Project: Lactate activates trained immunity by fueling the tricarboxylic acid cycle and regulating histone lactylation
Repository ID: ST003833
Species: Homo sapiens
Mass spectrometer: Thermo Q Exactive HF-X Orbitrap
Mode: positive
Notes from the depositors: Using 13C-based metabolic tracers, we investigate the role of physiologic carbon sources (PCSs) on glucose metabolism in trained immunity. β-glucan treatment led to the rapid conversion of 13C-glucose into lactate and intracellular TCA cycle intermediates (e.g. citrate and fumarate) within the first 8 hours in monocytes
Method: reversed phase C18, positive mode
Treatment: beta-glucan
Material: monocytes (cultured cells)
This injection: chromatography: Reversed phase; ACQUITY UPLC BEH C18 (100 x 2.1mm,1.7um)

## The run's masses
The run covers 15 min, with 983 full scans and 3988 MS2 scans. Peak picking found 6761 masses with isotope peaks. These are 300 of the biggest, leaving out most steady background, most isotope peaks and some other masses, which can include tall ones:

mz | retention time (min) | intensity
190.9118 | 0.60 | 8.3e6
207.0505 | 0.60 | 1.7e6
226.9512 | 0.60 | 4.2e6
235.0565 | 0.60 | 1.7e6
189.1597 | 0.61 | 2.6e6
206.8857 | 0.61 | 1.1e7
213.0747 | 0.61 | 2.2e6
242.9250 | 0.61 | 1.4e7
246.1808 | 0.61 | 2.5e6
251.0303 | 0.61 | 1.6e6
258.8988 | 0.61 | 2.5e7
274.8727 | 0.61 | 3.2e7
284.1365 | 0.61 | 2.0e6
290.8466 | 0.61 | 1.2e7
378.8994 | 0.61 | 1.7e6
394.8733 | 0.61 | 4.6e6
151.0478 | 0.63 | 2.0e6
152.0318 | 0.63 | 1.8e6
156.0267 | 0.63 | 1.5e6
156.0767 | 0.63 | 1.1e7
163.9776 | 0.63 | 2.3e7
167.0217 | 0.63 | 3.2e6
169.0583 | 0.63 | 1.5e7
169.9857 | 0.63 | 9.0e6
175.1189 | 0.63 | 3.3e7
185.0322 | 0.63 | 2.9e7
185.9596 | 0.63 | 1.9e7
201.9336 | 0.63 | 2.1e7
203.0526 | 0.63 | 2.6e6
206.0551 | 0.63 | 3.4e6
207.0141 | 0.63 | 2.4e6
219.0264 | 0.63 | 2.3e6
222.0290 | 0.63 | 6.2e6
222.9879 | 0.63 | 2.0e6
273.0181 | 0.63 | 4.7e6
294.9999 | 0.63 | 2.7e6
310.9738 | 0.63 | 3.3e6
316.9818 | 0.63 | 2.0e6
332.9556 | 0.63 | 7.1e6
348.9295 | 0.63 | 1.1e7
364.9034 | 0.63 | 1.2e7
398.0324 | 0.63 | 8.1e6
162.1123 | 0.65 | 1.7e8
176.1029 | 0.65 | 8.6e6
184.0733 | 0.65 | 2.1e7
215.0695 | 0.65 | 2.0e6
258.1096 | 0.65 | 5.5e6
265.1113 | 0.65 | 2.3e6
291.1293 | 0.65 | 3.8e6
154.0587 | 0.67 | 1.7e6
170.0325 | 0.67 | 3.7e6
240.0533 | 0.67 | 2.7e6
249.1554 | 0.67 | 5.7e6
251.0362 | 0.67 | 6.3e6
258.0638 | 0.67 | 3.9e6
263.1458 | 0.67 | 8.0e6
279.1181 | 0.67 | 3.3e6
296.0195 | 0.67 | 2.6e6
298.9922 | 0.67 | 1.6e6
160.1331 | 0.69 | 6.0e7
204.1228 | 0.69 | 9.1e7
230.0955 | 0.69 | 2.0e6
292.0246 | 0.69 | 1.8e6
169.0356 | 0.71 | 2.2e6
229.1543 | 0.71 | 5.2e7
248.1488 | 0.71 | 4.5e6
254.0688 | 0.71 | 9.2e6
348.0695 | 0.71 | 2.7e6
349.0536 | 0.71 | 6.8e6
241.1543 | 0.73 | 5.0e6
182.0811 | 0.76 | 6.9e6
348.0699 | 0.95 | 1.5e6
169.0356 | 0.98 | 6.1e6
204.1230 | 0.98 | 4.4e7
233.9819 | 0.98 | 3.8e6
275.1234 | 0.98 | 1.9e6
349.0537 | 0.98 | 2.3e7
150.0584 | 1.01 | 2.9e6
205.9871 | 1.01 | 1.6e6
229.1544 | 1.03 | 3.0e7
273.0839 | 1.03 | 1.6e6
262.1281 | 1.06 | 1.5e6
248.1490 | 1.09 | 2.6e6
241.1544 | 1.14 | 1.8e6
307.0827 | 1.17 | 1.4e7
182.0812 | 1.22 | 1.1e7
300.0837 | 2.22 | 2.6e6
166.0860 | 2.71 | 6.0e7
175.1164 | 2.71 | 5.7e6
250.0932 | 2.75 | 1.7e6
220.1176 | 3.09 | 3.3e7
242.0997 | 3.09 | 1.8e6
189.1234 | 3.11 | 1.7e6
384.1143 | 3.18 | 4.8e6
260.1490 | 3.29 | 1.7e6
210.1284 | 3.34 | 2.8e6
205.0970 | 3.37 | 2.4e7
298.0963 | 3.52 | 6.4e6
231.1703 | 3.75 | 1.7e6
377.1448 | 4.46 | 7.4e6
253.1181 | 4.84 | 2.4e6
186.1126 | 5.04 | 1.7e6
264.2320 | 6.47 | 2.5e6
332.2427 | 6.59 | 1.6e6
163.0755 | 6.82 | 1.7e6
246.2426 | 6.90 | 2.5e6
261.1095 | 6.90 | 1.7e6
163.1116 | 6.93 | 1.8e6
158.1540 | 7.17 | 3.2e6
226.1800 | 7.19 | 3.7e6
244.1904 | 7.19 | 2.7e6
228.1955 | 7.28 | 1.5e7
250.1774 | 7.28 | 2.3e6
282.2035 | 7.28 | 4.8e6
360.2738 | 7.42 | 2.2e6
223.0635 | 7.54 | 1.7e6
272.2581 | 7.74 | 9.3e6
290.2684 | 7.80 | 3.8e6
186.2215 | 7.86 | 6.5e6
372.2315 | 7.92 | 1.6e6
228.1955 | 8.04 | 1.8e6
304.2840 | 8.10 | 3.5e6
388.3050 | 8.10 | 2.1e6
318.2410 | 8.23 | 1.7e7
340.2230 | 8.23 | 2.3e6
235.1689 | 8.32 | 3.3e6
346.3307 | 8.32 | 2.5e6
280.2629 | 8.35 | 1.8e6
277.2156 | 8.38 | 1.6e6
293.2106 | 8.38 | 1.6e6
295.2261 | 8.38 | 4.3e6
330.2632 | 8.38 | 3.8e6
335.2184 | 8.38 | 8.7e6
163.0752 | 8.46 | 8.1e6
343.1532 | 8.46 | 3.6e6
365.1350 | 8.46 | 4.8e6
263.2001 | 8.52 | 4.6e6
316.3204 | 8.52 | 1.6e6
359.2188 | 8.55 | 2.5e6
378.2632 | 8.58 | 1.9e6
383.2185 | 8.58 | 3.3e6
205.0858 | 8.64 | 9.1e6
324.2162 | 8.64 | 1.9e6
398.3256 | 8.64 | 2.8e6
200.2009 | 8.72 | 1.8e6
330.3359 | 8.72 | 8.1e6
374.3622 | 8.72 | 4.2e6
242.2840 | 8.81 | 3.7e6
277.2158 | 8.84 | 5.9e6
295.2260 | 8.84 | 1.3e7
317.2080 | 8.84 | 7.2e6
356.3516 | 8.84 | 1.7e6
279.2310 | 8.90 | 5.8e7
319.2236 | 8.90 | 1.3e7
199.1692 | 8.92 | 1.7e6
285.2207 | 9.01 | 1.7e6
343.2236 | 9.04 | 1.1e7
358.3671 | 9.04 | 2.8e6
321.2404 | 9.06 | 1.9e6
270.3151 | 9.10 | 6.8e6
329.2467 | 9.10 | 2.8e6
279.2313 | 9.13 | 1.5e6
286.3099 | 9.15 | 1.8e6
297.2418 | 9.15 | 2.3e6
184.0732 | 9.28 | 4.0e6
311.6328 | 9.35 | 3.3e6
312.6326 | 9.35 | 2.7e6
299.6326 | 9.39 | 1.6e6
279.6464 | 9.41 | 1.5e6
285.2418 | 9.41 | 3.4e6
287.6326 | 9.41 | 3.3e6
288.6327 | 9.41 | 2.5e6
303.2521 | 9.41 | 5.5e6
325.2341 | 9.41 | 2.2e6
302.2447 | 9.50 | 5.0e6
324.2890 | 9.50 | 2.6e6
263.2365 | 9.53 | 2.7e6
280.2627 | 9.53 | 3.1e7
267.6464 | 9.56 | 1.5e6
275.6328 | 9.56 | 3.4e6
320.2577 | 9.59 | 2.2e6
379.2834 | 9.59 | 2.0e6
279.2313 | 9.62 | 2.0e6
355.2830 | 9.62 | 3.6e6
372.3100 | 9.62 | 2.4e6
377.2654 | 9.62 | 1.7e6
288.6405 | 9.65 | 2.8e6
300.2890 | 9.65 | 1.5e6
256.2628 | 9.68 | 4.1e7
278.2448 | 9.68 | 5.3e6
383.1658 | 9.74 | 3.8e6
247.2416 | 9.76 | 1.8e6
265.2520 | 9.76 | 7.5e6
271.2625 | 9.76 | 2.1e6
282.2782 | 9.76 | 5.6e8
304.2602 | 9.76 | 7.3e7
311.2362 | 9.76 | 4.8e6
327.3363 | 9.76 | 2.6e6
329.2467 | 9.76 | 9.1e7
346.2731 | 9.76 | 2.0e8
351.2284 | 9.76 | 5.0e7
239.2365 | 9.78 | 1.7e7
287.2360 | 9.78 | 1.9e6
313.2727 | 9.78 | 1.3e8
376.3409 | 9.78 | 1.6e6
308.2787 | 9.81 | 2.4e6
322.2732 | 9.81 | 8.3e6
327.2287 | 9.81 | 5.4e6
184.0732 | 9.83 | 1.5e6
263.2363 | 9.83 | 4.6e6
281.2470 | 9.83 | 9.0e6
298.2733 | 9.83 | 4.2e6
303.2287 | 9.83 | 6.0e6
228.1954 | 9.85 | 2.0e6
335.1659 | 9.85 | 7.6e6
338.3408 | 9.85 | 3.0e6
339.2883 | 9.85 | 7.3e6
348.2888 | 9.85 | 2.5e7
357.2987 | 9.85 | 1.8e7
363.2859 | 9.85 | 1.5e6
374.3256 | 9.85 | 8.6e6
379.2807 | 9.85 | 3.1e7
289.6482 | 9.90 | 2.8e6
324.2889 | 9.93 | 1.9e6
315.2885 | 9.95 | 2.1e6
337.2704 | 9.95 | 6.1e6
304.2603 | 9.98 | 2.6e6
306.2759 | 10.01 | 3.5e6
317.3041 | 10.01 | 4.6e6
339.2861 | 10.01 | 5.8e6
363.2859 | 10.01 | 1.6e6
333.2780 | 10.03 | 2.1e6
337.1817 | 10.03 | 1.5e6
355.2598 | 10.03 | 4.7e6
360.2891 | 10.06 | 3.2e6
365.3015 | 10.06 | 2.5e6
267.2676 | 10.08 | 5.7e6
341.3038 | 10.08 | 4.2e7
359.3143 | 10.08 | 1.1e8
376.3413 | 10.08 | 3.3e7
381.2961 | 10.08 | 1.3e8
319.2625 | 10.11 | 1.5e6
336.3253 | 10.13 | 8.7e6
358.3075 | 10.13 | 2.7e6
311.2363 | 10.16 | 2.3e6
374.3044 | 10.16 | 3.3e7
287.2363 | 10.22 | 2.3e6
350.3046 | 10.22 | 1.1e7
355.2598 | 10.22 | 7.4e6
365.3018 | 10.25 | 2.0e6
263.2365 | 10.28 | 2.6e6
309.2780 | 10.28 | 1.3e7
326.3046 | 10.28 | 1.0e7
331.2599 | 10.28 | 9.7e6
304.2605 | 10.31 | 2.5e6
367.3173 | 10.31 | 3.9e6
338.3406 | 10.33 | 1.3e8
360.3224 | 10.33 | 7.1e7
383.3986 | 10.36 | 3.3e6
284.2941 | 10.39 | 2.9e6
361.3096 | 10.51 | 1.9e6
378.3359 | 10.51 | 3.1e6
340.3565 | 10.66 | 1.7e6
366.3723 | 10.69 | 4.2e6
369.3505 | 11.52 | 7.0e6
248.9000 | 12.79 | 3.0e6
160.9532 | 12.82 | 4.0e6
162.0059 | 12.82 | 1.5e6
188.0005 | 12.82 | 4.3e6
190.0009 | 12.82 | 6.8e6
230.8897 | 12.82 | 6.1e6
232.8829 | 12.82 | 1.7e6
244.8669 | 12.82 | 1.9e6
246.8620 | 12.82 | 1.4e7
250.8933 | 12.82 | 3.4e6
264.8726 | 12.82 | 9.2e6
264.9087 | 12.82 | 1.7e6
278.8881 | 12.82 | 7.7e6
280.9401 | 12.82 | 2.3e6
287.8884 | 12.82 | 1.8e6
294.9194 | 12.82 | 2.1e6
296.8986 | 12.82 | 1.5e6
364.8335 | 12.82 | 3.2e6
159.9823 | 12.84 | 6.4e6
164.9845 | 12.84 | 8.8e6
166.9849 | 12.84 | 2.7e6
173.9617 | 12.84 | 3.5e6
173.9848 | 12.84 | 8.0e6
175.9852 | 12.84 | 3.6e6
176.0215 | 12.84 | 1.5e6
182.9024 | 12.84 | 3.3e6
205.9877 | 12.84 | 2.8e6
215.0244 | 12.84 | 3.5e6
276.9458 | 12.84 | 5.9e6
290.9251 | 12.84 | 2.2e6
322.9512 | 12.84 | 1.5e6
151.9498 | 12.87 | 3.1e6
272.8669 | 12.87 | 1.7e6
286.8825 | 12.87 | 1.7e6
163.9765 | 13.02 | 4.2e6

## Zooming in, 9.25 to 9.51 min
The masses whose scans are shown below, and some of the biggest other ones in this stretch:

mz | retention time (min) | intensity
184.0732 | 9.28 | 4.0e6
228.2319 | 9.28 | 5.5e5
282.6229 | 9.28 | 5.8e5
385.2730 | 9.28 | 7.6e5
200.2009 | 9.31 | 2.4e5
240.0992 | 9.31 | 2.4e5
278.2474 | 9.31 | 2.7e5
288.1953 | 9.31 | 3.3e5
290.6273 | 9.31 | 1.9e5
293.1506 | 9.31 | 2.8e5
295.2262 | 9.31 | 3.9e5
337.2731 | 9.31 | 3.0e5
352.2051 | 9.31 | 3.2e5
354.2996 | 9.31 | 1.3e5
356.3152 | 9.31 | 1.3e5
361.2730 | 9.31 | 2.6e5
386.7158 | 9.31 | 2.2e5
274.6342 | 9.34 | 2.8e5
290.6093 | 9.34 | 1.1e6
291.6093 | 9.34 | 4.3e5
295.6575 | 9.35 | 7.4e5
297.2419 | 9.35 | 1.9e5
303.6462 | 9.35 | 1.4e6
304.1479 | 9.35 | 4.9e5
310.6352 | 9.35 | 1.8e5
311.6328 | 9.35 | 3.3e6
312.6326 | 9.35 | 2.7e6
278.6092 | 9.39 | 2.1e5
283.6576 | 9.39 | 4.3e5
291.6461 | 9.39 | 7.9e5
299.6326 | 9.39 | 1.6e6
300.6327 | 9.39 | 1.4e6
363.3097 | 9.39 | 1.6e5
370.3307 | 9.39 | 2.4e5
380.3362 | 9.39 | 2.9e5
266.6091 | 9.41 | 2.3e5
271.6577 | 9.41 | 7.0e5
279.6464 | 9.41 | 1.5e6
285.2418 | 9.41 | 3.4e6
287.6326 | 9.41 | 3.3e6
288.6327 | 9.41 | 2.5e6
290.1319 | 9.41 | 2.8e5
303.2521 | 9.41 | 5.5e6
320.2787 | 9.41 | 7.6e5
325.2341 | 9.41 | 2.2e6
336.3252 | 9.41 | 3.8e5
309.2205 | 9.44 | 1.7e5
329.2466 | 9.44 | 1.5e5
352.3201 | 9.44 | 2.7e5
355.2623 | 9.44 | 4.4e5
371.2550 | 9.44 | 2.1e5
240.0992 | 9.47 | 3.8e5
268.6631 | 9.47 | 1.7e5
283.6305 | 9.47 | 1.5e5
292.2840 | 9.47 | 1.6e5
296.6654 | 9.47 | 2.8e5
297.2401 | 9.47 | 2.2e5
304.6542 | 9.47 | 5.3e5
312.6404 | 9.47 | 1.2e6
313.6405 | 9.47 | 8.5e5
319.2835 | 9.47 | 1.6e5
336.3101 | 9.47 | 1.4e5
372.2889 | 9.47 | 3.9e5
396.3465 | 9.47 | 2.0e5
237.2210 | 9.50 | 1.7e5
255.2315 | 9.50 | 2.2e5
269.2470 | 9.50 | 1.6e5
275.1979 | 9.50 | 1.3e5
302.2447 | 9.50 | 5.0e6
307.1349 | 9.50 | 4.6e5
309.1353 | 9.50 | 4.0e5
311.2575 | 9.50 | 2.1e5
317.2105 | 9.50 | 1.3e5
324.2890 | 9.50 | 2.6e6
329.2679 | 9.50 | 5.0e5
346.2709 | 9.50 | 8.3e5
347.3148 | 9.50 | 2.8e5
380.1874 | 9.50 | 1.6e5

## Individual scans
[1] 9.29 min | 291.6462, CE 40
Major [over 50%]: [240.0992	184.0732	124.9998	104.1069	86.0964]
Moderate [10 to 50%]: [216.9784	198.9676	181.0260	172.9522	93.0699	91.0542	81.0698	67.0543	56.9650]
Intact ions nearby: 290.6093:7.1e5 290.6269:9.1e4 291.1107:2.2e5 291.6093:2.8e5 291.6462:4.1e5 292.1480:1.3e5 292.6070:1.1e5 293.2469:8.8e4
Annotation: Likely multiply charged ion. Another ion of the same compound would help confirm this. The spectrum may be mixed.

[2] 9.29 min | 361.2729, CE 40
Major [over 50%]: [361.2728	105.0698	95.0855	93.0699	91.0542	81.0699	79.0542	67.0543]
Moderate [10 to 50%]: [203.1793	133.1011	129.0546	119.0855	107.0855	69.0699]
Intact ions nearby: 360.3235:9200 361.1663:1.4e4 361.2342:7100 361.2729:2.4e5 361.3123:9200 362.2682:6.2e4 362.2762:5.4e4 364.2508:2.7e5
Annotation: The ion is C23H37O3+.
Peak assignments: 67.0543: C5H7+; 69.0699: C5H9+; 79.0542: C6H7+; 81.0699: C6H9+; 91.0542: C7H7+; 93.0699: C7H9+; 95.0855: C7H11+; 105.0698: C8H9+; 107.0855: C8H11+; 119.0855: C9H11+; 129.0546: C6H9O3+; 133.1011: C10H13+; 203.1793: C15H23+; 361.2728: precursor

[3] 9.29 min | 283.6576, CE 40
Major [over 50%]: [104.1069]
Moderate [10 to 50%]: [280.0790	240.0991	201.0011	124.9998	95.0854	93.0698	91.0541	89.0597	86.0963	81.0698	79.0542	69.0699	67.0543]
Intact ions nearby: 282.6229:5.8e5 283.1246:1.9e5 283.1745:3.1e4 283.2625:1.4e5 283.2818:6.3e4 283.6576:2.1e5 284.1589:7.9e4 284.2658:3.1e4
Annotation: Likely multiply charged ion. Another ion of the same compound would help confirm this. The spectrum may be mixed.

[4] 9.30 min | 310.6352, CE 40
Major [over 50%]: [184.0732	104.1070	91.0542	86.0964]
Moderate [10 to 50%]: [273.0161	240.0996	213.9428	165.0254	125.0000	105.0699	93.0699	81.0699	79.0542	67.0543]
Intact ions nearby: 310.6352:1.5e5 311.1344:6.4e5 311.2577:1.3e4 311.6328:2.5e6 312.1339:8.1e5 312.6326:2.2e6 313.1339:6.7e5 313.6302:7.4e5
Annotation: By mass alone: 105.0699 C8H9+, 104.1070 C5H14NO+, 93.0699 C7H9+, 91.0542 C7H7+, 86.0964 C5H12N+, 81.0699 C6H9+, 79.0542 C6H7+, 67.0543 C5H7+. Often a marker: 104.1070 (choline), 91.0542 (benzyl or tropylium); isomers are possible. The spectrum may be mixed.

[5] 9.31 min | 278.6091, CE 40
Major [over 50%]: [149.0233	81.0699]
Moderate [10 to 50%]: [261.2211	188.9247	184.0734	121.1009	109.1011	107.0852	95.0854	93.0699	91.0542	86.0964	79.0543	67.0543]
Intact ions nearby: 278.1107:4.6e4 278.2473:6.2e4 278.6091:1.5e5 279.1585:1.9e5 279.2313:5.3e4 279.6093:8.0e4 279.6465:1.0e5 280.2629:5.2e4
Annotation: By mass alone: 67.0543 C5H7+. The spectrum may be mixed.

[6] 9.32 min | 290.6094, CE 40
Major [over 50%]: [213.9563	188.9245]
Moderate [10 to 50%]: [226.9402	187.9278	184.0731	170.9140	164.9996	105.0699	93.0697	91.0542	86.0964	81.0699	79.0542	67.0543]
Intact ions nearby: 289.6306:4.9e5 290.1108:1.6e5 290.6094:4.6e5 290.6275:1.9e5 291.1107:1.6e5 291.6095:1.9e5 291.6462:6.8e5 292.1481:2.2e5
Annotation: Likely multiply charged ion. Another ion of the same compound would help confirm this. The spectrum may be mixed.

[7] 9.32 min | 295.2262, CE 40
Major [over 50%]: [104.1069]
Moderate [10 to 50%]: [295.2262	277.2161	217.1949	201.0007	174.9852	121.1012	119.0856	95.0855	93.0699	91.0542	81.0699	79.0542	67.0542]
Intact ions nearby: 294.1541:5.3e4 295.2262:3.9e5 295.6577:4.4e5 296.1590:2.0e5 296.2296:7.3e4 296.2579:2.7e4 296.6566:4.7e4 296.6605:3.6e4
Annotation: By mass alone: 121.1012 C9H13+, 119.0856 C9H11+, 104.1069 C5H14NO+, 95.0855 C7H11+, 93.0699 C7H9+, 91.0542 C7H7+, 81.0699 C6H9+, 79.0542 C6H7+, 67.0542 C5H7+. Often a marker: 104.1069 (choline), 91.0542 (benzyl or tropylium); isomers are possible. The spectrum may be mixed.

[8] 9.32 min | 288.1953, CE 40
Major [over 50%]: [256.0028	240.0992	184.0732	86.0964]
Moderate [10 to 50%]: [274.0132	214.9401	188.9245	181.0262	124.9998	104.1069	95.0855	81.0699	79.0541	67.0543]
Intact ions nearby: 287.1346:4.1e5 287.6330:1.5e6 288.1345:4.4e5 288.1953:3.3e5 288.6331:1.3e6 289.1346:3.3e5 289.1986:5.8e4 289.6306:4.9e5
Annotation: By mass alone: 104.1069 C5H14NO+, 95.0855 C7H11+, 86.0964 C5H12N+, 81.0699 C6H9+, 79.0541 C6H7+, 67.0543 C5H7+. Often a marker: 104.1069 (choline); isomers are possible. The spectrum may be mixed.

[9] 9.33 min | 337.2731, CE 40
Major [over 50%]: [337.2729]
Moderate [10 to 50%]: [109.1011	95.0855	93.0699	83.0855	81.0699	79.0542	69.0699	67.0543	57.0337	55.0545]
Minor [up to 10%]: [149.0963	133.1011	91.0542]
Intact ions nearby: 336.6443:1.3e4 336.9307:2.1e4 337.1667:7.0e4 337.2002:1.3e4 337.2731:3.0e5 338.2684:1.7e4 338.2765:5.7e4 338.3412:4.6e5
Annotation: The ion is C21H37O3+.
Peak assignments: 55.0545: C4H7+; 57.0337: C3H5O+; 67.0543: C5H7+; 69.0699: C5H9+; 79.0542: C6H7+; 81.0699: C6H9+; 83.0855: C6H11+; 91.0542: C7H7+; 93.0699: C7H9+; 95.0855: C7H11+; 109.1011: C8H13+; 133.1011: C10H13+; 149.0963: C10H13O+; 337.2729: precursor

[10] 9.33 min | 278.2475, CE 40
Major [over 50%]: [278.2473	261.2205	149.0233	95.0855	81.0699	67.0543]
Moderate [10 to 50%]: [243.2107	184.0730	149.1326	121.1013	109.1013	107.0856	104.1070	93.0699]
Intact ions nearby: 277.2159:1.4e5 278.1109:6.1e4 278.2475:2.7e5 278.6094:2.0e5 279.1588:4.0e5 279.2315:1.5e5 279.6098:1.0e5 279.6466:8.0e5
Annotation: The ion is C18H32NO+. The spectrum may be mixed.
Peak assignments: 67.0543: C5H7+; 81.0699: C6H9+; 93.0699: C7H9+; 95.0855: C7H11+; 104.1070: C5H14NO+; 107.0856: C8H11+; 109.1013: C8H13+; 121.1013: C9H13+; 149.1326: C11H17+; 243.2107: C18H27+ (loss of H2O + NH3); 261.2205: C18H29O+ (loss of NH3); 278.2473: precursor

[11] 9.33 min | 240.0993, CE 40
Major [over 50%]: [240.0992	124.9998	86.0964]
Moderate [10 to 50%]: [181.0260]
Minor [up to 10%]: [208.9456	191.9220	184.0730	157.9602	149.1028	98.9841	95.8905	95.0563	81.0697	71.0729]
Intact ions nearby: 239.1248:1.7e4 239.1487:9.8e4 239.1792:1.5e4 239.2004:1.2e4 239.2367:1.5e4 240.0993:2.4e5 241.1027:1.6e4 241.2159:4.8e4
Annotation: Tentatively C[N+](C)(C)CCOP(=O)(O)OCCC=O or a related isomer (C8H19NO5P, [M]+). Class: Organic phosphoric acids and derivatives.
Peak assignments: 81.0697: C6H9+; 86.0964: C5H12N+; 98.9841: H4O4P+; 124.9998: C2H6O4P+; 181.0260: C5H10O5P+ (loss of C3H9N); 184.0730: C5H15NO4P+ (loss of C3H4O); 240.0992: precursor

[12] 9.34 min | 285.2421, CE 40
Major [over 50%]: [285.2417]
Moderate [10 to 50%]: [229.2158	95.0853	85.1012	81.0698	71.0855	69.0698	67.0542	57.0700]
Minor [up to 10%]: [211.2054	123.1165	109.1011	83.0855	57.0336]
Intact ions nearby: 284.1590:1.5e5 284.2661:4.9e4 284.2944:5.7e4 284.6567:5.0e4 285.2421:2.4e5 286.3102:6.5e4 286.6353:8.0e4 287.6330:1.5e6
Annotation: The ion is C17H33O3+.
Peak assignments: 57.0336: C3H5O+; 57.0700: C4H9+; 67.0542: C5H7+; 69.0698: C5H9+; 71.0855: C5H11+; 81.0698: C6H9+; 83.0855: C6H11+; 85.1012: C6H13+; 95.0853: C7H11+; 109.1011: C8H13+; 123.1165: C9H15+; 211.2054: C14H27O+ (loss of C3H6O2); 229.2158: C14H29O2+ (loss of C3H4O); 285.2417: precursor

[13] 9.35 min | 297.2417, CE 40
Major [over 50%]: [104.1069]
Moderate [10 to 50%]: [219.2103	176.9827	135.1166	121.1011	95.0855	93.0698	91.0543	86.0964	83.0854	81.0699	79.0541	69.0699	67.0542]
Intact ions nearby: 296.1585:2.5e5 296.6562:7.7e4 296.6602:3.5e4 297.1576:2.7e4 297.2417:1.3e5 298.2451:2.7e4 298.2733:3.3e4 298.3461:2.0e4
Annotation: By mass alone: 135.1166 C10H15+, 121.1011 C9H13+, 104.1069 C5H14NO+, 95.0855 C7H11+, 93.0698 C7H9+, 91.0543 C7H7+, 86.0964 C5H12N+, 83.0854 C6H11+, 81.0699 C6H9+, 79.0541 C6H7+, 69.0699 C5H9+, 67.0542 C5H7+. Often a marker: 104.1069 (choline), 91.0543 (benzyl or tropylium); isomers are possible. The spectrum may be mixed.

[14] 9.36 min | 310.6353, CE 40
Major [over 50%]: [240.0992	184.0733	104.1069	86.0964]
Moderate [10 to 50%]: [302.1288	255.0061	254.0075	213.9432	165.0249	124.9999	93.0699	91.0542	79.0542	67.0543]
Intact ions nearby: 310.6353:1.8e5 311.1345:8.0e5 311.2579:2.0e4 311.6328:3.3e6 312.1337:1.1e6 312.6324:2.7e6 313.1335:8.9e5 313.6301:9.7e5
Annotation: By mass alone: 104.1069 C5H14NO+, 93.0699 C7H9+, 91.0542 C7H7+, 86.0964 C5H12N+, 79.0542 C6H7+, 67.0543 C5H7+. Often a marker: 104.1069 (choline), 91.0542 (benzyl or tropylium); isomers are possible. The spectrum may be mixed.

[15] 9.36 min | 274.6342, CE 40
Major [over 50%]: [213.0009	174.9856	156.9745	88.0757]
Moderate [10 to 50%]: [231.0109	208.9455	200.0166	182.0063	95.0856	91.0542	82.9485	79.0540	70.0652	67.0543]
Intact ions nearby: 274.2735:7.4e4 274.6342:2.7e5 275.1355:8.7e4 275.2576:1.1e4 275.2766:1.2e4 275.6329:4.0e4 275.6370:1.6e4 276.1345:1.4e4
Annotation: By mass alone: 70.0652 C4H8N+, 67.0543 C5H7+. Often a marker: 70.0652 (proline immonium); isomers are possible.

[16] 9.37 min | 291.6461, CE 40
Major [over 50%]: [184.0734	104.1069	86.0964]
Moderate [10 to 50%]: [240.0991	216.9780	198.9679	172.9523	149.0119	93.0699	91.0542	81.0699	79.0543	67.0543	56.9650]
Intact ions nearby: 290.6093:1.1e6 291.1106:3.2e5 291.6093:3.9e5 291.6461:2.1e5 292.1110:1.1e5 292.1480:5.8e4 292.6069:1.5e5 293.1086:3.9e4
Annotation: Likely multiply charged ion. Another ion of the same compound would help confirm this. The spectrum may be mixed.

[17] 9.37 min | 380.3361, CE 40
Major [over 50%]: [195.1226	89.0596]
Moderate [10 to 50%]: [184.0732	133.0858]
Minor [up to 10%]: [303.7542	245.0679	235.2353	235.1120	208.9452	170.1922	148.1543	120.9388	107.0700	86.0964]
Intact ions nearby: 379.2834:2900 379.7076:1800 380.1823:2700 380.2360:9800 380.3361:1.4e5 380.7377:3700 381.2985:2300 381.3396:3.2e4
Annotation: Tentatively 3,6,9,12-Tetraoxatetracosan-1-ol, CCCCCCCCCCCCOCCOCCOCCOCCO or a related isomer (C20H42O5, [M+NH4]+).
Peak assignments: 107.0700: C4H11O3+; 195.1226: C8H19O5+

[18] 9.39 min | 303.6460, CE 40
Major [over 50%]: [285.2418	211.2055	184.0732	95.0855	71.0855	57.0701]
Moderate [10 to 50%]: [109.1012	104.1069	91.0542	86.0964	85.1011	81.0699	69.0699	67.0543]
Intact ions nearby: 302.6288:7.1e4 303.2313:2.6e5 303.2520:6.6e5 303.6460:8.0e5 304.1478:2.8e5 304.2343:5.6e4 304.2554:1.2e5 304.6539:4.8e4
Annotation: Likely multiply charged ion. Another ion of the same compound would help confirm this. The spectrum may be mixed.

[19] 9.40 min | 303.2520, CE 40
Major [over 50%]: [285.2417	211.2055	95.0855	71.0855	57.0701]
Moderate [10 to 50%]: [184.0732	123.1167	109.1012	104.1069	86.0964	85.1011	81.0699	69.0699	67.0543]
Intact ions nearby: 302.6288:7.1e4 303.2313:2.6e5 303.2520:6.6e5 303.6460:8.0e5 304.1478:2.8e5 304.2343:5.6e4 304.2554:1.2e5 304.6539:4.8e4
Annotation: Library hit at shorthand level: MG 14:0 | C17H34O4 | [M+H]+.
Peak assignments: 57.0701: C4H9+; 67.0543: C5H7+; 69.0699: C5H9+; 71.0855: C5H11+; 81.0699: C6H9+; 85.1011: C6H13+; 95.0855: C7H11+; 109.1012: C8H13+; 123.1167: C9H15+; 211.2055: C14H27O+ (loss of C3H8O3); 285.2417: C17H33O3+ (loss of H2O)

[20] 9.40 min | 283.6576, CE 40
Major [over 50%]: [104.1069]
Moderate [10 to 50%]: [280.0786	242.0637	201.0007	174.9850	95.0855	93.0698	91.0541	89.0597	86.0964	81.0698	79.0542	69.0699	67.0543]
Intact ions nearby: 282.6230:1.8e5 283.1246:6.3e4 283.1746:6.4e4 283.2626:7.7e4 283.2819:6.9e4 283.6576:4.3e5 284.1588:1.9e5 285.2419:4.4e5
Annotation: Likely multiply charged ion. Another ion of the same compound would help confirm this. The spectrum may be mixed.

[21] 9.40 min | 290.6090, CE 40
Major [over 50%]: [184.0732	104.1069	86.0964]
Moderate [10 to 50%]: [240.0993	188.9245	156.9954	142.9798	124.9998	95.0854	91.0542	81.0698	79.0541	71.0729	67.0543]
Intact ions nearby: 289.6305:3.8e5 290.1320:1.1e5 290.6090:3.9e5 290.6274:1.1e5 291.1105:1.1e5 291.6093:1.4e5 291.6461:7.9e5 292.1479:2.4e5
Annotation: Likely multiply charged ion. Another ion of the same compound would help confirm this. The spectrum may be mixed.

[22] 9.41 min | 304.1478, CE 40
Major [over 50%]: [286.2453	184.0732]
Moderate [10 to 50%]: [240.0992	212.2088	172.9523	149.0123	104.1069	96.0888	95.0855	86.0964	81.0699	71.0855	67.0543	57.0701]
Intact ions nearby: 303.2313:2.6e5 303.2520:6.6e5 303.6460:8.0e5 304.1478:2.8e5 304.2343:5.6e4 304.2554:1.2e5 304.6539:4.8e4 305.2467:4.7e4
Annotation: By mass alone: 104.1069 C5H14NO+, 95.0855 C7H11+, 86.0964 C5H12N+, 81.0699 C6H9+, 71.0855 C5H11+, 67.0543 C5H7+, 57.0701 C4H9+. Often a marker: 104.1069 (choline); isomers are possible. The spectrum may be mixed.

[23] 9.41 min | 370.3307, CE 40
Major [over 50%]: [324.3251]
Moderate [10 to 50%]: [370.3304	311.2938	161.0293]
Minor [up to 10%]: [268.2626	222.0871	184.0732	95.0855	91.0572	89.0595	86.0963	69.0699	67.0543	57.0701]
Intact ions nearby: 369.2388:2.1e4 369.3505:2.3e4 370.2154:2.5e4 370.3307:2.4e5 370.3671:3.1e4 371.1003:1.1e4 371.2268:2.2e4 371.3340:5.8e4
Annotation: The ion is C22H44NO3+.
Peak assignments: 57.0701: C4H9+; 67.0543: C5H7+; 69.0699: C5H9+; 86.0963: C5H12N+; 95.0855: C7H11+; 268.2626: C17H34NO+; 311.2938: C20H39O2+ (loss of C2H5NO); 324.3251: C21H42NO+ (loss of CH2O2); 370.3304: precursor

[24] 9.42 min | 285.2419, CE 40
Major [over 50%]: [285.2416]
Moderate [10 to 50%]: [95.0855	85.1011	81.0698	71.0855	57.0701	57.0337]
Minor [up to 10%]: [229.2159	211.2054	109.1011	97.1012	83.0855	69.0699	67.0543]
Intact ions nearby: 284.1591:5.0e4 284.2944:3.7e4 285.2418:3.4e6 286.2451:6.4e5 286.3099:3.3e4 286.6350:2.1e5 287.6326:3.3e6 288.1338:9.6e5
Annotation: Appears at about the same time as scan 19, and the two masses fit one molecule, C17H34O4, as [M+H]+ there and [M+H-H2O]+ here. That would make the ion C17H33O3+.
Peak assignments: 57.0337: C3H5O+; 57.0701: C4H9+; 67.0543: C5H7+; 69.0699: C5H9+; 71.0855: C5H11+; 81.0698: C6H9+; 83.0855: C6H11+; 85.1011: C6H13+; 95.0855: C7H11+; 97.1012: C7H13+; 109.1011: C8H13+; 211.2054: C14H27O+ (loss of C3H6O2); 229.2159: C14H29O2+ (loss of C3H4O); 285.2416: precursor

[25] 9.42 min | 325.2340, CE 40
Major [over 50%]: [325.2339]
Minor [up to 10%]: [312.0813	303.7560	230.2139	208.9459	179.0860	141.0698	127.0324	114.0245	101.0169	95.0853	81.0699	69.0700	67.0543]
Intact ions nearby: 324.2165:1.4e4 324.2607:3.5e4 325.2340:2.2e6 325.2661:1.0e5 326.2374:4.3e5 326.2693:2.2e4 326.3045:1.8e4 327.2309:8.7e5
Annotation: Appears at about the same time as scan 19, and together they fit one molecule, C17H34O4, as [M+H]+ there and [M+Na]+ here. So this ion is probably C17H34NaO4+.

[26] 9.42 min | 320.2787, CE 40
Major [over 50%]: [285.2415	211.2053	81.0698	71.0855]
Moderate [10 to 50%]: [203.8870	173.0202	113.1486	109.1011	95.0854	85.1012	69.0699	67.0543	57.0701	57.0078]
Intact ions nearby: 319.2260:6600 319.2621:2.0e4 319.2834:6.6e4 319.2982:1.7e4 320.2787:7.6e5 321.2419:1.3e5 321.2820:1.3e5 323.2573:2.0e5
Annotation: Elutes with scan 19, and together they fit one molecule, C17H34O4, as [M+H]+ there and [M+NH4]+ here. The ion is then C17H38NO4+.
Peak assignments: 57.0701: C4H9+; 67.0543: C5H7+; 69.0699: C5H9+; 71.0855: C5H11+; 81.0698: C6H9+; 85.1012: C6H13+; 95.0854: C7H11+; 109.1011: C8H13+; 211.2053: C14H27O+; 285.2415: C17H33O3+ (loss of H2O + NH3)

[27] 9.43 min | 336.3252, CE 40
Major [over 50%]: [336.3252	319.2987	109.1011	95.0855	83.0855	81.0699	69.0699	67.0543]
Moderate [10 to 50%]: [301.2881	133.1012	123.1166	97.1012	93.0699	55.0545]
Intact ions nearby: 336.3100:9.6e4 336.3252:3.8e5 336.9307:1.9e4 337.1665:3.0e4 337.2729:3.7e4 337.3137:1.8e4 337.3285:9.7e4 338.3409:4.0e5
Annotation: A weak lead: FA 22:2 amide, C22H41NO, [M+H]+.
Peak assignments: 55.0545: C4H7+; 67.0543: C5H7+; 69.0699: C5H9+; 81.0699: C6H9+; 83.0855: C6H11+; 93.0699: C7H9+; 95.0855: C7H11+; 97.1012: C7H13+; 109.1011: C8H13+; 123.1166: C9H15+; 133.1012: C10H13+; 301.2881: C22H37+ (loss of H2O + NH3); 319.2987: C22H39O+ (loss of NH3); 336.3252: precursor

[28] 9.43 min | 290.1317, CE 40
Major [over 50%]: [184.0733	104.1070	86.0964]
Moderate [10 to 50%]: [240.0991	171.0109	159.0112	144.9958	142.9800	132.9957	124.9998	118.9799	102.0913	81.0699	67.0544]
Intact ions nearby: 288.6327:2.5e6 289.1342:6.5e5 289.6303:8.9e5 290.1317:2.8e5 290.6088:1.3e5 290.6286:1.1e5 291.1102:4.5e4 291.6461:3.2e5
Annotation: By mass alone: 104.1070 C5H14NO+, 102.0913 C5H12NO+, 86.0964 C5H12N+, 81.0699 C6H9+, 67.0544 C5H7+. Often a marker: 104.1070 (choline); isomers are possible. The spectrum may be mixed.

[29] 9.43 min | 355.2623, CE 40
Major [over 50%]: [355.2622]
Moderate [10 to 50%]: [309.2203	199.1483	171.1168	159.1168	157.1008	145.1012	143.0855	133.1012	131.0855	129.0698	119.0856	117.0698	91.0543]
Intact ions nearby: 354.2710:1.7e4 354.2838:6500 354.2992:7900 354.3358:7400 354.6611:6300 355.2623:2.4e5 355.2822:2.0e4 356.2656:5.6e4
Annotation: Losses from the precursor: C2H6O to 309.2203. By mass alone: 171.1168 C13H15+, 159.1168 C12H15+, 157.1008 C12H13+, 145.1012 C11H13+, 143.0855 C11H11+, 133.1012 C10H13+, 131.0855 C10H11+, 129.0698 C10H9+, 119.0856 C9H11+, 117.0698 C9H9+, 91.0543 C7H7+. Often a marker: 91.0543 (benzyl or tropylium); isomers are possible.

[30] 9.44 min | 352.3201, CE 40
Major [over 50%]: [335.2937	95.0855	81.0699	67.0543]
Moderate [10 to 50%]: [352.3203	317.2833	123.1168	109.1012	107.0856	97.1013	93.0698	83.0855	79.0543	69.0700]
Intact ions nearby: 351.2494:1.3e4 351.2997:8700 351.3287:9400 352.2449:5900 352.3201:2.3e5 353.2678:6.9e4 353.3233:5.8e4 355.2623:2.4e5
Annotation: C22H42NO2+; most likely C22H38O2 as [M+NH4]+. No structure assigned.
Peak assignments: 67.0543: C5H7+; 69.0700: C5H9+; 79.0543: C6H7+; 81.0699: C6H9+; 83.0855: C6H11+; 93.0698: C7H9+; 95.0855: C7H11+; 97.1013: C7H13+; 107.0856: C8H11+; 109.1012: C8H13+; 123.1168: C9H15+; 317.2833: C22H37O+ (loss of H2O + NH3); 335.2937: C22H39O2+ (loss of NH3); 352.3203: precursor

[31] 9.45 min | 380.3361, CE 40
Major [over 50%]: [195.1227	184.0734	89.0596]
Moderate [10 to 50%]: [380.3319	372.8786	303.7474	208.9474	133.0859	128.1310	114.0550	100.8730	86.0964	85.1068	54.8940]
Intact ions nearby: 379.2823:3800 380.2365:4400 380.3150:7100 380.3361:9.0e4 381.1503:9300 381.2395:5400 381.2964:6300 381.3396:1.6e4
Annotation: By mass alone: 133.0859 C6H13O3+, 114.0550 C5H8NO2+, 89.0596 C4H9O2+, 86.0964 C5H12N+. Often a marker: 133.0859 (polyethylene glycol unit), 89.0596 (polyethylene glycol unit); isomers are possible.

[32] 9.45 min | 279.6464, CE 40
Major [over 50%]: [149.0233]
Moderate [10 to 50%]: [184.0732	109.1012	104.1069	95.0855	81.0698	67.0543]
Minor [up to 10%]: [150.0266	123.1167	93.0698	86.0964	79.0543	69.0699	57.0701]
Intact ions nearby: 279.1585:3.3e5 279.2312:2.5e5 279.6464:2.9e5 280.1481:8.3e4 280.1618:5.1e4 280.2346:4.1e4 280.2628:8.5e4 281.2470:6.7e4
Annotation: Likely multiply charged ion. Another ion of the same compound would help confirm this. The spectrum may be mixed.

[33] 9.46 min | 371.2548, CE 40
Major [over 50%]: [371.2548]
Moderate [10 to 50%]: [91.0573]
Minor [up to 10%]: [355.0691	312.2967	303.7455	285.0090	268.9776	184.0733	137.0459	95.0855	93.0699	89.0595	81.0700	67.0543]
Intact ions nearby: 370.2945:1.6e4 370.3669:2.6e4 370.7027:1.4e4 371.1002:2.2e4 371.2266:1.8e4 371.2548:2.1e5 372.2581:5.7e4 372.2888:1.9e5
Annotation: By mass alone: 95.0855 C7H11+, 93.0699 C7H9+, 89.0595 C4H9O2+, 81.0700 C6H9+, 67.0543 C5H7+. Often a marker: 89.0595 (polyethylene glycol unit); isomers are possible.

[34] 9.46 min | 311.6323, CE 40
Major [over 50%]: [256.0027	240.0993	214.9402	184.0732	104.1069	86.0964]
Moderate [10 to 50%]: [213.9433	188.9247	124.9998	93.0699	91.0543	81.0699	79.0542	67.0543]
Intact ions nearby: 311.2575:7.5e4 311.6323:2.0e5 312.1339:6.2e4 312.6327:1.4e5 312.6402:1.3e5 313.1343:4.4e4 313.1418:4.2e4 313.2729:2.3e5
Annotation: Likely multiply charged ion. Another ion of the same compound would help confirm this. The spectrum may be mixed.

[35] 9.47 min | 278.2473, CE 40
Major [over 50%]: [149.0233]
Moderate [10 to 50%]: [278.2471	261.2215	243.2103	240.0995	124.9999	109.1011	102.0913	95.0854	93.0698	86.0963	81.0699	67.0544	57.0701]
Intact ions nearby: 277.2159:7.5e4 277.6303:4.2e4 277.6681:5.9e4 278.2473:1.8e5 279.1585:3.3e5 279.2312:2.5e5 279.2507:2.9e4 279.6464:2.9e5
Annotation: Tentative composition C18H32NO+.
Peak assignments: 57.0701: C4H9+; 67.0544: C5H7+; 81.0699: C6H9+; 86.0963: C5H12N+; 93.0698: C7H9+; 95.0854: C7H11+; 102.0913: C5H12NO+; 109.1011: C8H13+; 243.2103: C18H27+ (loss of H2O + NH3); 261.2215: C18H29O+ (loss of NH3); 278.2471: precursor

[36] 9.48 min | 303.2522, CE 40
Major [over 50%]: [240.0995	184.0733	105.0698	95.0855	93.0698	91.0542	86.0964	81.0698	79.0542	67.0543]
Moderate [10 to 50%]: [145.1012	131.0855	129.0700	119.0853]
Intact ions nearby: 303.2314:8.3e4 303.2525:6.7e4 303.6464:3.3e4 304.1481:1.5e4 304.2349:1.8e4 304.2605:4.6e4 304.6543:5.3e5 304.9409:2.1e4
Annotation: By mass alone: 95.0855 C7H11+, 93.0698 C7H9+, 91.0542 C7H7+, 86.0964 C5H12N+, 81.0698 C6H9+, 79.0542 C6H7+, 67.0543 C5H7+. Often a marker: 91.0542 (benzyl or tropylium); isomers are possible. The spectrum may be mixed.

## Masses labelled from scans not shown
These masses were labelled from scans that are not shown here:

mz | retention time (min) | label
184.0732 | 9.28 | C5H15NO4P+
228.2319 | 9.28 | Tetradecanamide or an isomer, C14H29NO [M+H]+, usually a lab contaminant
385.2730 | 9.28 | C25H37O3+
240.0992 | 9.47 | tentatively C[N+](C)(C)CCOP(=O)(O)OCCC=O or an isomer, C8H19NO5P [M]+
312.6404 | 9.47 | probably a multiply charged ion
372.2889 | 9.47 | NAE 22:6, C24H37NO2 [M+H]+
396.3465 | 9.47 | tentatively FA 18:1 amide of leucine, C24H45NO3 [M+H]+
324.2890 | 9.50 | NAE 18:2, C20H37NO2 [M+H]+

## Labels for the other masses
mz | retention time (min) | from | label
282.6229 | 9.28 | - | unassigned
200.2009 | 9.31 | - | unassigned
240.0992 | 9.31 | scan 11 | tentatively C[N+](C)(C)CCOP(=O)(O)OCCC=O or an isomer, C8H19NO5P [M]+
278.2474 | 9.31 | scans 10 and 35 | C18H32NO+ (the spectrum may be mixed)
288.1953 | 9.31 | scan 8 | unassigned
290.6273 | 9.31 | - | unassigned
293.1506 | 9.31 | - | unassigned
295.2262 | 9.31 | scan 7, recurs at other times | unassigned (perhaps background, or a peak's tail)
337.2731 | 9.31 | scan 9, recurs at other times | C21H37O3+ (perhaps background, or a peak's tail)
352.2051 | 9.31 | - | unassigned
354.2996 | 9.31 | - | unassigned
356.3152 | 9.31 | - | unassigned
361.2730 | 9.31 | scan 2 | C23H37O3+
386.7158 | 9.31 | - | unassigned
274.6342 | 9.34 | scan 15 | unassigned
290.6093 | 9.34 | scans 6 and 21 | probably a multiply charged ion
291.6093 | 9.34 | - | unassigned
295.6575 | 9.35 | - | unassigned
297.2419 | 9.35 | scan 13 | unassigned
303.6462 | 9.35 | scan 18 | probably a multiply charged ion
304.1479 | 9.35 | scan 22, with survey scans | probably an isotope peak of 303.6462
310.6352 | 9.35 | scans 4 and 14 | unassigned
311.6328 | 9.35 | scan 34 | probably a multiply charged ion
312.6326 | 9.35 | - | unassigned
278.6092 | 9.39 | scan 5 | unassigned
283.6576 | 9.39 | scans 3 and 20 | probably a multiply charged ion
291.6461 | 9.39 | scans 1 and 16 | probably a multiply charged ion
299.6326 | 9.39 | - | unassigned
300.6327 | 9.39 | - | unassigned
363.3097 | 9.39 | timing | probably [M+H]+ of the molecule that gives 380.3362 (tentatively 3,6,9,12-Tetraoxatetracosan-1-ol or an isomer), usually a lab contaminant
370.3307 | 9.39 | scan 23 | C22H44NO3+
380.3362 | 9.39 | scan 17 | tentatively 3,6,9,12-Tetraoxatetracosan-1-ol or an isomer, C20H42O5 [M+NH4]+, usually a lab contaminant
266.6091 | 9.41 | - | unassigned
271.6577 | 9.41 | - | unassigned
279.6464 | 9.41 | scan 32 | probably a multiply charged ion
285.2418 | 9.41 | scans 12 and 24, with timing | probably [M+H-H2O]+ of the molecule that gives 303.2521 (putatively MG 14:0)
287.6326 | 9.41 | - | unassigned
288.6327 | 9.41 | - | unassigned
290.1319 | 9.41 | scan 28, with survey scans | probably an isotope peak of 289.6304
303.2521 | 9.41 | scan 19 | putatively MG 14:0, C17H34O4 [M+H]+
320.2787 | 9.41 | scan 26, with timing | probably [M+NH4]+ of the molecule that gives 303.2521 (putatively MG 14:0)
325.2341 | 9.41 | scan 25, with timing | probably [M+Na]+ of the molecule that gives 303.2521 (putatively MG 14:0)
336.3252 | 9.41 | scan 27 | tentatively FA 22:2 amide, C22H41NO [M+H]+, usually a lab contaminant
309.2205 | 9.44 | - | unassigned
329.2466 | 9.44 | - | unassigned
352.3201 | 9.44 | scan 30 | probably C22H38O2 [M+NH4]+
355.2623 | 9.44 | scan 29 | unassigned
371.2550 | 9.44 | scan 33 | unassigned
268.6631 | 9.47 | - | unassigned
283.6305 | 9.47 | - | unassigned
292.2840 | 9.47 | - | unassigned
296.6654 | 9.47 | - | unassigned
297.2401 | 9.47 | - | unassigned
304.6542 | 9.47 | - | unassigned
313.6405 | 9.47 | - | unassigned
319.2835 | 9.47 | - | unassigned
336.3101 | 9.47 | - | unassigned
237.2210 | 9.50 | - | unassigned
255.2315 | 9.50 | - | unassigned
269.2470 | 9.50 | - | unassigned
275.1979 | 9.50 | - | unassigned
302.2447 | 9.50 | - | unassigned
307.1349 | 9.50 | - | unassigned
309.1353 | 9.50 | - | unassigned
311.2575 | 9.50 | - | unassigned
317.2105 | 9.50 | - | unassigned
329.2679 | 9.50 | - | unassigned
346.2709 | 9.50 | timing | probably [M+Na]+ of the molecule that gives 324.2890 (NAE 18:2)
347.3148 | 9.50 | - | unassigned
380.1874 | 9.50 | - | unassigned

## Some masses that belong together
- At 9.39 min, 2 masses probably come from one molecule, tentatively 3,6,9,12-Tetraoxatetracosan-1-ol or an isomer (C20H42O5), usually a lab contaminant: 380.3362 [M+NH4]+ and 363.3097 [M+H]+.
- At 9.41 min, 4 masses probably come from one molecule, putatively MG 14:0 (C17H34O4): 303.2521 [M+H]+, 325.2341 [M+Na]+, 320.2787 [M+NH4]+ and 285.2418 [M+H-H2O]+.
- At 9.50 min, 2 masses probably come from one molecule, NAE 18:2 (C20H37NO2): 324.2890 [M+H]+ and 346.2709 [M+Na]+.